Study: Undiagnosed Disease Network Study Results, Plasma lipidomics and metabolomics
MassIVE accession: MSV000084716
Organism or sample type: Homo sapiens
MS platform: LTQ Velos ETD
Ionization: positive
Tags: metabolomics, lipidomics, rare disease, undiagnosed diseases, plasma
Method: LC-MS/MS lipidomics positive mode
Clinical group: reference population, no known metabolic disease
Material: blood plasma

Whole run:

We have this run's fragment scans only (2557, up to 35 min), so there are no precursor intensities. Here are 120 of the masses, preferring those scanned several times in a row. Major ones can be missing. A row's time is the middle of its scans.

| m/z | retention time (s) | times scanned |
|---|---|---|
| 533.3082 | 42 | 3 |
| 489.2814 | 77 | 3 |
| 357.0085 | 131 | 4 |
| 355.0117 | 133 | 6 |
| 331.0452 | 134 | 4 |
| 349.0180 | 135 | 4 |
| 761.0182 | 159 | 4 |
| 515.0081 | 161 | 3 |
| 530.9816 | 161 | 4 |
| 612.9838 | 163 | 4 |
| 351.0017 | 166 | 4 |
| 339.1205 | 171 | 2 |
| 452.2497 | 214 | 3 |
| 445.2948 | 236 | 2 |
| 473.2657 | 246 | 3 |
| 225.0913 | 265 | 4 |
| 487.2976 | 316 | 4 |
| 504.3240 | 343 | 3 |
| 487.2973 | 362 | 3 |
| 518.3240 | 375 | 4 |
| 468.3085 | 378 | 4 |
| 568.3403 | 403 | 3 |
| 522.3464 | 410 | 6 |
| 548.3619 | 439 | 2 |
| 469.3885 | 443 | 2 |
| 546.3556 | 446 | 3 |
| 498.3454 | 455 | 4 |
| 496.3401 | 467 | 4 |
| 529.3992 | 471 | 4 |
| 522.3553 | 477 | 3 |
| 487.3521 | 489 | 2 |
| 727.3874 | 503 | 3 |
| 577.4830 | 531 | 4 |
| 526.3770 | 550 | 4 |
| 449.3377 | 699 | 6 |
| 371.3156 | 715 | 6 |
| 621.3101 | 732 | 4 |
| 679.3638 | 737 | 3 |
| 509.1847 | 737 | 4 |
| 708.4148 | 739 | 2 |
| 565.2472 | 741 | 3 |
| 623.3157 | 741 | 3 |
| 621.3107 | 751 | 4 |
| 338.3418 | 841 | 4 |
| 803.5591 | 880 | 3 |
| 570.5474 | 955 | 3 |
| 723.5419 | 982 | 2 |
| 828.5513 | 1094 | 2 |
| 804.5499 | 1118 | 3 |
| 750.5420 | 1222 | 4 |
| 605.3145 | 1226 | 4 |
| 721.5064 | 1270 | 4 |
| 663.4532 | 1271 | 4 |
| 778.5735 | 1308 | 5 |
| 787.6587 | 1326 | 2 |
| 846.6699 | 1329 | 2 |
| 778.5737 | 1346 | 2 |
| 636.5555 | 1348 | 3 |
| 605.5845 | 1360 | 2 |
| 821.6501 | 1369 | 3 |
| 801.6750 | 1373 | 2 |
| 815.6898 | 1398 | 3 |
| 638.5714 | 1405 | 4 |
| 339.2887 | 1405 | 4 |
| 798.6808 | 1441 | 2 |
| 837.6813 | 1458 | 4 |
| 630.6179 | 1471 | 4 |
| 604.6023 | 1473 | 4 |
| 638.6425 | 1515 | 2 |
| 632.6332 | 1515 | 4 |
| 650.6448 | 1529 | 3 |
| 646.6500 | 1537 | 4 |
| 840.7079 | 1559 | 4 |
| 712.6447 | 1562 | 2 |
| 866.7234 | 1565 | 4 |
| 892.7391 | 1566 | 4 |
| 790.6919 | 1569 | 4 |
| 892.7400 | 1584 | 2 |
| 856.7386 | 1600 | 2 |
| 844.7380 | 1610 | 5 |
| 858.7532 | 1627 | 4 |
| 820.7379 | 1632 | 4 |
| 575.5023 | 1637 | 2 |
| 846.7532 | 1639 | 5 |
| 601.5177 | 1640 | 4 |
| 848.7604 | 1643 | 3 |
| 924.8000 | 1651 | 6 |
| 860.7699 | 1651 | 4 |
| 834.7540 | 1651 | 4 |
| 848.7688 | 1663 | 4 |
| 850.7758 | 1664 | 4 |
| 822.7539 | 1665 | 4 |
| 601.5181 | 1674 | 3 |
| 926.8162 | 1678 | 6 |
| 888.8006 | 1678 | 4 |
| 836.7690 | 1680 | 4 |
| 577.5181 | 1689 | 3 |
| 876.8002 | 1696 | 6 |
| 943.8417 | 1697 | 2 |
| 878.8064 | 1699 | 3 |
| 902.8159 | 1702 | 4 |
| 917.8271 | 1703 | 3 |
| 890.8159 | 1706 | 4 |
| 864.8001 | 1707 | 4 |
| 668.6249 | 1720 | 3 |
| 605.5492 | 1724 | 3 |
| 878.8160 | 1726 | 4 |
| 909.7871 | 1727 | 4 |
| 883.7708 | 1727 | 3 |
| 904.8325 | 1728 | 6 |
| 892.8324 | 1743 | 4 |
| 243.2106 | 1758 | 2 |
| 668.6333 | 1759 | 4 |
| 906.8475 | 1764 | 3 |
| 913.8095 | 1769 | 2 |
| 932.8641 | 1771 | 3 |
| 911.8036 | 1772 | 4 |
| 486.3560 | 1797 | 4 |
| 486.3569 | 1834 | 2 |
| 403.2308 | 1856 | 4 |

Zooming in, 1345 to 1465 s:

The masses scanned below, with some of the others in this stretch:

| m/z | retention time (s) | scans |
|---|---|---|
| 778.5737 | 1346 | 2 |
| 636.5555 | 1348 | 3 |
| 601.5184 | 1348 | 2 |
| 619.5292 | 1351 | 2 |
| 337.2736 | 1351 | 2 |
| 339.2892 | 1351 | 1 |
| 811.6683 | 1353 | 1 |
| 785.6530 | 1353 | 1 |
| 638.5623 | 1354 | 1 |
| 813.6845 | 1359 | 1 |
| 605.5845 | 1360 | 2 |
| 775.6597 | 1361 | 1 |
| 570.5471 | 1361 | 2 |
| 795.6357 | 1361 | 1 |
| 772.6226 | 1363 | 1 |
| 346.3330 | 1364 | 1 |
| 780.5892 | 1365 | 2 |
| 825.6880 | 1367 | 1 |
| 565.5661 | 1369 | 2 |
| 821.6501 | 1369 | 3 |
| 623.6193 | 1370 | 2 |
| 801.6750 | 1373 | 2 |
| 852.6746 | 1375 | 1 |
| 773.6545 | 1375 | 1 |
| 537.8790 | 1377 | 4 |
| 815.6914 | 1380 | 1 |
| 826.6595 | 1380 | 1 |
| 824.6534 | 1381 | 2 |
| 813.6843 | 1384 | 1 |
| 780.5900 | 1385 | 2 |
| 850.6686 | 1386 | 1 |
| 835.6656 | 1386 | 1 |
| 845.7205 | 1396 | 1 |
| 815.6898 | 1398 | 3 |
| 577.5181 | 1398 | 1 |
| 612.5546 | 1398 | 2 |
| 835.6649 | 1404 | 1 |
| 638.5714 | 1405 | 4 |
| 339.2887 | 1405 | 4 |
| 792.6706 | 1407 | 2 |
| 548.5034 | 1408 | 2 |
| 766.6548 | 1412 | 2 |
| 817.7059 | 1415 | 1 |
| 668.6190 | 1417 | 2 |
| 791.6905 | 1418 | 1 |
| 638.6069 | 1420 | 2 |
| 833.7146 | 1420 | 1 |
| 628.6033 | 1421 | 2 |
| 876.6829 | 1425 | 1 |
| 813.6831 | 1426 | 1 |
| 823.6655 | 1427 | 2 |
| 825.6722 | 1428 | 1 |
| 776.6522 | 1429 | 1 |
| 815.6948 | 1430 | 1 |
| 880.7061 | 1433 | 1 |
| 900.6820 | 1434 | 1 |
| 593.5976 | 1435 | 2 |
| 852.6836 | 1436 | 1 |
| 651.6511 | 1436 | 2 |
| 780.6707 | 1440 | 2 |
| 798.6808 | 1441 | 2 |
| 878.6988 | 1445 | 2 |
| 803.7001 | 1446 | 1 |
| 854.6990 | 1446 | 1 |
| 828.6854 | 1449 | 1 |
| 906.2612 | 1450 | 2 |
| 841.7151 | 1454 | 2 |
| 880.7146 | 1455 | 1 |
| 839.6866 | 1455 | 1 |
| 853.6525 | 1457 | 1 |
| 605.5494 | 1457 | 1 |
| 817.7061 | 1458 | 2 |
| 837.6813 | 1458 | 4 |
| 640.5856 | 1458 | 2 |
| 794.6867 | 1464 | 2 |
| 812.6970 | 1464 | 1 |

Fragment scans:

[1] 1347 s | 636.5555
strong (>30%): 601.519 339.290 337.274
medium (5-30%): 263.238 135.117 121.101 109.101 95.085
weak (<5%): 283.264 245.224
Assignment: Fragments are those of a diacylglycerol. Mass fits DG 18:1_18:2, C39H70O5, as [M+NH4]+. Chain lengths come from the fragments; sn-positions and double-bond positions are open.
Assigned peaks: m/z 95.085 C7H11+; m/z 109.101 C8H13+; m/z 121.101 C9H13+; m/z 135.117 C10H15+; m/z 263.238 C18H31O+; m/z 283.264 C18H35O2+; m/z 337.274 C21H37O3+; m/z 339.290 C21H39O3+; m/z 601.519 C39H69O4+ (loss of H2O + NH3)

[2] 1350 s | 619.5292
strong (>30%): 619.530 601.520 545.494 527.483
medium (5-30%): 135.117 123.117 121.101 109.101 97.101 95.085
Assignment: Elutes with scan 1, and the two masses fit one molecule, C39H70O5, as [M+NH4]+ there and [M+H]+ here. That would make the ion C39H71O5+.
Assigned peaks: m/z 95.085 C7H11+; m/z 97.101 C7H13+; m/z 109.101 C8H13+; m/z 121.101 C9H13+; m/z 123.117 C9H15+; m/z 135.117 C10H15+; m/z 527.483 C36H63O2+ (loss of C3H8O3); m/z 545.494 C36H65O3+ (loss of C3H6O2); m/z 601.520 C39H69O4+ (loss of H2O); m/z 619.530 precursor

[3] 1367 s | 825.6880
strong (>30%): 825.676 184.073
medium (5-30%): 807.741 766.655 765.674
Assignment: Precursor ion composition C48H94N2O6P+; no structure assigned.
Assigned peaks: m/z 184.073 C5H15NO4P+; m/z 825.676 precursor

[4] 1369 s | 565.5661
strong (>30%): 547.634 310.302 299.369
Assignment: Best ion formula, uncertain: C36H73N2O2+. A better scan would help confirm this. Much of the strong signal is not assigned to this ion.

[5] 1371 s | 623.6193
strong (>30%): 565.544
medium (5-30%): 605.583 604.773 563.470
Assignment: Likely inorganic or metal-containing ion. A better scan would help confirm this. (p = 0.78)

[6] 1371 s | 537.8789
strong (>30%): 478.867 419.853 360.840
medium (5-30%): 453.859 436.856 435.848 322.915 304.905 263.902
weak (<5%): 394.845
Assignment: Likely inorganic or metal-containing ion. (p = 0.80)

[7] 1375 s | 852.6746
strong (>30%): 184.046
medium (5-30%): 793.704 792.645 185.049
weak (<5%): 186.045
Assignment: Best ion formula, uncertain: C50H93NO7P+. The selected precursor is its M+2 isotope peak.

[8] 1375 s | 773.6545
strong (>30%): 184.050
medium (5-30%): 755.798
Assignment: Likely formula C44H89N2O6P ([M+H]+, ion C44H90N2O6P+). A better scan would help confirm this. (p = 0.74)

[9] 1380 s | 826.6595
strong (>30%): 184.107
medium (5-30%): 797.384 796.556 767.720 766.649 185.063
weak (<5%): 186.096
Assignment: Best ion formula, uncertain: C48H91NO7P+. The selected precursor is its M+2 isotope peak.

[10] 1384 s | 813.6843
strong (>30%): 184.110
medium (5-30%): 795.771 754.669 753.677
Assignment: Likely formula C47H93N2O6P ([M+H]+, ion C47H94N2O6P+). A better scan would help confirm this. (p = 0.89).
Assigned peaks: m/z 184.110 C6H19NO3P+

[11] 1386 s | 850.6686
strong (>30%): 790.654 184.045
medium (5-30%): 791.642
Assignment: Best ion formula, uncertain: C50H93NO7P+. A better scan would help confirm this.

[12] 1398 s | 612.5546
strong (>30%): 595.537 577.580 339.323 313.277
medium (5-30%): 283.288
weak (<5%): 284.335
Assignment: Best ion formula, uncertain: C37H74NO5+. A better scan would help confirm this.

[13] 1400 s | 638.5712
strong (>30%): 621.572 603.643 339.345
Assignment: Ion formula C39H76NO5+; adduct and structure open. A better scan would help confirm this. Much of the strong signal is not assigned to this ion.

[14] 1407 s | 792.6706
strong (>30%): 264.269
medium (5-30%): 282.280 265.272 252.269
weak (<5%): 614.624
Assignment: Probably HexCer 42:2;O2, C48H91NO8, as [M+H-H2O]+. (p = 0.81).
Assigned peaks: m/z 252.269 C17H34N+; m/z 264.269 C18H34N+; m/z 282.280 C18H36NO+; m/z 614.624 C42H80NO+

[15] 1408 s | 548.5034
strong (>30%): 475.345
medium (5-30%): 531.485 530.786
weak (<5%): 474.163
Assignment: Ion formula C35H66NO3+; adduct and structure open. A better scan would help confirm this. Much of the strong signal is not assigned to this ion.

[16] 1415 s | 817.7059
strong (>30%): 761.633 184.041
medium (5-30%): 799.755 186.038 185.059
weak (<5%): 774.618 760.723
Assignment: Best ion formula, uncertain: C47H96N2O6P+. The selected precursor is its M+2 isotope peak.

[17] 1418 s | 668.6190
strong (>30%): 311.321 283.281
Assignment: Best ion formula, uncertain: C41H82NO5+. A better scan would help confirm this.

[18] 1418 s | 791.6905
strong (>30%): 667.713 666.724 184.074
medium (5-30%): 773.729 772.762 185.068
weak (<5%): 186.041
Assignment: A weak lead: SM 40:0;O2, C45H93N2O6P, [M+H]+. The selected precursor is its M+2 isotope peak. (p = 0.67)

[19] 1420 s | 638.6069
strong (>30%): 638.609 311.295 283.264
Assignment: Best ion formula, uncertain: C40H80NO4+. (p = 0.84).
Assigned peaks: m/z 283.264 C18H35O2+; m/z 311.295 C20H39O2+; m/z 638.609 precursor

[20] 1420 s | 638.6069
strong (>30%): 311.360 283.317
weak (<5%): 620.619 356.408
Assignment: Best ion formula, uncertain: C40H80NO4+. Much of the strong signal is not assigned to this ion.

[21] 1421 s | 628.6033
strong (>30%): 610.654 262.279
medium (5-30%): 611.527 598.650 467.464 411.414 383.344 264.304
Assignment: Ion formula C42H78NO2+; adduct and structure open. A better scan would help confirm this. Much of the strong signal is not assigned to this ion.

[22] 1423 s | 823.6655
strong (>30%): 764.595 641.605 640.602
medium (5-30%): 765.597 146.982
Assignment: Likely formula C46H93N2O6P ([M+Na]+, ion C46H93N2NaO6P+). (p = 0.90). Likely class: Sphingolipids.
Assigned peaks: m/z 146.982 C2H5NaO4P+; m/z 764.595 C43H84NNaO6P+ (loss of C3H9N)

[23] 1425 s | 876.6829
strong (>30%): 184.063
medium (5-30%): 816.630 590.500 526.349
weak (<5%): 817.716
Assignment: Best ion formula, uncertain: C52H95NO7P+. A better scan would help confirm this.

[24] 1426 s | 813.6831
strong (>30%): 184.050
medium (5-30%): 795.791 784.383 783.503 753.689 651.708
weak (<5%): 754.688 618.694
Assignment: Probably SM 42:2;O2, C47H93N2O6P, as [M+H]+. A better scan would help confirm this. (p = 0.75).
Assigned peaks: m/z 618.694 C43H88N+

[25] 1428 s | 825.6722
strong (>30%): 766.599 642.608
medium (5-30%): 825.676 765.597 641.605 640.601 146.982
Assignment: A weak lead: SM 41:1;O2, C46H93N2O6P, [M+Na]+. The selected precursor is its M+2 isotope peak. (p = 0.52)

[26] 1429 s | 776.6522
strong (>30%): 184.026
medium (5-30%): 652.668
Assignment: Best ion formula, uncertain: C44H91NO7P+. A better scan would help confirm this.

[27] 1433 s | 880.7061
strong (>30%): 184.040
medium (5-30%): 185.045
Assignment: A weak lead: PC O-44:5, C52H96NO7P, [M+H]+. The selected precursor is its M+2 isotope peak. (p = 0.66)

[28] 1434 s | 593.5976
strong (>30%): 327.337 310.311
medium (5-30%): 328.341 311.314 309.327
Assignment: [M+H]+ of C38H76N2O2; probably CCCCCCCCCCCCCCCCCC(=O)NCCNC(=O)CCCCCCCCCCCCCCCCC or a near isomer. (p = 0.75). Likely class: Fatty Acyls.
Assigned peaks: m/z 309.327 C20H41N2+; m/z 310.311 C20H40NO+; m/z 327.337 C20H43N2O+

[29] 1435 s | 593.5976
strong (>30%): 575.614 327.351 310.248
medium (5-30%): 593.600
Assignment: Best ion formula, uncertain: C38H77N2O2+. A better scan would help confirm this.

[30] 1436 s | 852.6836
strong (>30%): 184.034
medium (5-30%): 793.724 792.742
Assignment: Best ion formula, uncertain: C50H95NO7P+. A better scan would help confirm this. Much of the strong signal is not assigned to this ion.

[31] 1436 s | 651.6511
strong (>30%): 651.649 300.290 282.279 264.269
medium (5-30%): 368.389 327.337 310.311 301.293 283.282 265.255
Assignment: Likely inorganic or metal-containing ion. A better scan would help confirm this. (p = 0.78)

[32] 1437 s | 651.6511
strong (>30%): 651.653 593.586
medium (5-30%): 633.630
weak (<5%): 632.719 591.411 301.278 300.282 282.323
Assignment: Likely inorganic or metal-containing ion. A better scan would help confirm this. (p = 0.78)

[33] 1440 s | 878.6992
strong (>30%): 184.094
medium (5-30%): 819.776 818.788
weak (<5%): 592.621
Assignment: Best ion formula, uncertain: C52H97NO7P+. A better scan would help confirm this.

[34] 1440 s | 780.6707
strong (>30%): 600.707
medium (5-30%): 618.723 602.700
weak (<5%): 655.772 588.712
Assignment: Ion formula C47H90NO7+; adduct and structure open. A better scan would help confirm this. Much of the strong signal is not assigned to this ion.

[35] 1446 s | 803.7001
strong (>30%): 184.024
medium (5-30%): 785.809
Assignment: Best ion formula, uncertain: C46H96N2O6P+.

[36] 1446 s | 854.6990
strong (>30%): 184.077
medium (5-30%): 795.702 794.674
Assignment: Best ion formula, uncertain: C50H97NO7P+. A better scan would help confirm this.

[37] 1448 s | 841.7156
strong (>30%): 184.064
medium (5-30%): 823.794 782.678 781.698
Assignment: Probably SM 44:2;O2, C49H97N2O6P, as [M+H]+. A better scan would help confirm this. (p = 0.76).
Assigned peaks: m/z 184.064 C11H8N2O+•; m/z 781.698 C47H94N2O4P+ (loss of C2H4O2); m/z 782.678 C47H93NO5P+ (loss of C2H5NO)

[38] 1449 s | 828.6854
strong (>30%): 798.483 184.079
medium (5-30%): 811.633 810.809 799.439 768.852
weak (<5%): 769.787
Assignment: Best ion formula, uncertain: C48H95NO7P+. A better scan would help confirm this. Much of the strong signal is not assigned to this ion.

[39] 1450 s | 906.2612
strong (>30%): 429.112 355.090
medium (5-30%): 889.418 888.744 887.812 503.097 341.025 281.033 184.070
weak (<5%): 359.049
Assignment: Likely siloxane background ion. A better scan would help confirm this. (p = 0.93)

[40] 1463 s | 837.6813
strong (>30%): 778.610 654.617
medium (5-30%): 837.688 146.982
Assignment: Probably SM 42:1;O2, C47H95N2O6P, as [M+Na]+. (p = 0.83).
Assigned peaks: m/z 146.982 C2H5NaO4P+; m/z 778.610 C44H86NNaO6P+ (loss of C3H9N); m/z 837.688 precursor

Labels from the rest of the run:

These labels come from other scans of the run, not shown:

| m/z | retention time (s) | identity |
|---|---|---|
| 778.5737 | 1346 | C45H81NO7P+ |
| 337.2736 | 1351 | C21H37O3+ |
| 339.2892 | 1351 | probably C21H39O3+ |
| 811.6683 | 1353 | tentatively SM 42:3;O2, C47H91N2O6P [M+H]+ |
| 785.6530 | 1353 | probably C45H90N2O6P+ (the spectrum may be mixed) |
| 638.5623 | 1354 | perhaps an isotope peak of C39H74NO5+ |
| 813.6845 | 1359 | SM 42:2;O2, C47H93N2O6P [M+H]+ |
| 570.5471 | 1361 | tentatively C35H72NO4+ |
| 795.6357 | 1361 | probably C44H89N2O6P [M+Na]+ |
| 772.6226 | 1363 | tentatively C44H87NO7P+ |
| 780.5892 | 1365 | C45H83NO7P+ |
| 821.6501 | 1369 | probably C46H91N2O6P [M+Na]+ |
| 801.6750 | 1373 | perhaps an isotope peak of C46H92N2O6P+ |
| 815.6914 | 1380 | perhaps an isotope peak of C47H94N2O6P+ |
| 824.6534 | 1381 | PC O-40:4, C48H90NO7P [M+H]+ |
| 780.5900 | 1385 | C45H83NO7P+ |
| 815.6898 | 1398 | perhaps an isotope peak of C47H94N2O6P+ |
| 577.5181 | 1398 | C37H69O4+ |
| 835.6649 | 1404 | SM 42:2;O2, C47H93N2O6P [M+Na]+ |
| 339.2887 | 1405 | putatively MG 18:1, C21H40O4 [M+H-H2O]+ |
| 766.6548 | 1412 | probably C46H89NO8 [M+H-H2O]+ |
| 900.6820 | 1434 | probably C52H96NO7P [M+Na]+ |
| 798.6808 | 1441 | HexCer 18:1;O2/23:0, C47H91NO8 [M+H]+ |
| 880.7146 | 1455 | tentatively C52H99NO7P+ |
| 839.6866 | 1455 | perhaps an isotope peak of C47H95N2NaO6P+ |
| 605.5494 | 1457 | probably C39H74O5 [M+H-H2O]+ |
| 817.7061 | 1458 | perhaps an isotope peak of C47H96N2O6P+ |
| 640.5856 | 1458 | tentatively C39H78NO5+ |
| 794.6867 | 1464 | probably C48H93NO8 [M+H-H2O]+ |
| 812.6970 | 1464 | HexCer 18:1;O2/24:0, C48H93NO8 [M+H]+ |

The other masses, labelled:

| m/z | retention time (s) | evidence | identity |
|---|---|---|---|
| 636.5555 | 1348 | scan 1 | DG 18:1_18:2, C39H70O5 [M+NH4]+ |
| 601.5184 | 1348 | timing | probably [M+H-H2O]+ of the molecule that gives 636.5555 (DG 18:1_18:2) |
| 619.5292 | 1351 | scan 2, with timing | probably [M+H]+ of the molecule that gives 636.5555 (DG 18:1_18:2) |
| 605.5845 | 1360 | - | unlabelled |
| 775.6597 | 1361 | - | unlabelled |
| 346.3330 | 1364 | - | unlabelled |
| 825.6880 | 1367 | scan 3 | C48H94N2O6P+ |
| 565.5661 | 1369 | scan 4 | tentatively C36H73N2O2+ (the spectrum may be mixed) |
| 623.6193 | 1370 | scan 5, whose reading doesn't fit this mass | unlabelled |
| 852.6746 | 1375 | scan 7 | perhaps an isotope peak of C50H93NO7P+ |
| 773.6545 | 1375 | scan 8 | probably C44H89N2O6P [M+H]+ |
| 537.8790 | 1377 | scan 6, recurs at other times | probably an inorganic or metal-containing ion (perhaps background, or a peak's tail) |
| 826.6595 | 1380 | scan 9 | perhaps an isotope peak of C48H91NO7P+ |
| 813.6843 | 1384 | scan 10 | probably C47H93N2O6P [M+H]+ |
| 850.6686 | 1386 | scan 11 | tentatively C50H93NO7P+ |
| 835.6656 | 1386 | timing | probably [M+Na]+ of the molecule that gives 813.6843 (C47H93N2O6P) |
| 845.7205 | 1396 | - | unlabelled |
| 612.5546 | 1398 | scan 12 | tentatively C37H74NO5+ |
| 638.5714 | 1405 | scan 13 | probably C39H76NO5+ (the spectrum may be mixed) |
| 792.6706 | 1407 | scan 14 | likely HexCer 42:2;O2, C48H91NO8 [M+H-H2O]+ |
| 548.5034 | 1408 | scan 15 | probably C35H66NO3+ (the spectrum may be mixed) |
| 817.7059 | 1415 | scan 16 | perhaps an isotope peak of C47H96N2O6P+ |
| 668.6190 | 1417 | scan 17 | tentatively C41H82NO5+ |
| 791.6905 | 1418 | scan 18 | perhaps an isotope peak of C45H94N2O6P+ |
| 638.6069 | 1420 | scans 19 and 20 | tentatively C40H80NO4+ |
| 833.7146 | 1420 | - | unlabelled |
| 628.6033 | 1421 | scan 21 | probably C42H78NO2+ (the spectrum may be mixed) |
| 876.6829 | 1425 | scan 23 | tentatively C52H95NO7P+ |
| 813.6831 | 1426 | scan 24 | likely SM 42:2;O2, C47H93N2O6P [M+H]+ |
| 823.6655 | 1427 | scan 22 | probably C46H93N2O6P [M+Na]+ |
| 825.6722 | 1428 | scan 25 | perhaps an isotope peak of C46H93N2NaO6P+ |
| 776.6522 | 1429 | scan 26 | tentatively C44H91NO7P+ |
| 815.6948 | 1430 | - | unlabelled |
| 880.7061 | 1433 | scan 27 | perhaps an isotope peak of C52H97NO7P+ |
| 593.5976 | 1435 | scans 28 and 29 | likely CCCCCCCCCCCCCCCCCC(=O)NCCNC(=O)CCCCCCCCCCCCCCCCC or an isomer, C38H76N2O2 [M+H]+, usually a lab contaminant |
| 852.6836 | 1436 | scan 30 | tentatively C50H95NO7P+ (the spectrum may be mixed) |
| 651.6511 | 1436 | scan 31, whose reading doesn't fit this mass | unlabelled |
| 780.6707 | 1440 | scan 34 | probably C47H90NO7+ (the spectrum may be mixed) |
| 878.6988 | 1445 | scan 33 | tentatively C52H97NO7P+ |
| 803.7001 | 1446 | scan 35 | tentatively C46H96N2O6P+ |
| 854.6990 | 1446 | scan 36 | tentatively C50H97NO7P+ |
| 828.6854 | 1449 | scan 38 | tentatively C48H95NO7P+ (the spectrum may be mixed) |
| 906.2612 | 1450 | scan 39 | probably a siloxane background ion |
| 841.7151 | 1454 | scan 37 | likely SM 44:2;O2, C49H97N2O6P [M+H]+ |
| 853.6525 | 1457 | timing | probably [M+K]+ of the molecule that gives 837.6813 (likely SM 42:1;O2) |
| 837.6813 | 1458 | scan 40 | likely SM 42:1;O2, C47H95N2O6P [M+Na]+ |

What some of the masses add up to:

- At 1348 s, 3 masses probably come from one molecule, DG 18:1_18:2 (C39H70O5): 636.5555 [M+NH4]+, 619.5292 [M+H]+ and 601.5184 [M+H-H2O]+.
- At 1384 s, 2 masses probably come from one molecule, C47H93N2O6P: 813.6843 [M+H]+ and 835.6656 [M+Na]+.
- At 1458 s, 2 masses probably come from one molecule, likely SM 42:1;O2 (C47H95N2O6P): 837.6813 [M+Na]+ and 853.6525 [M+K]+.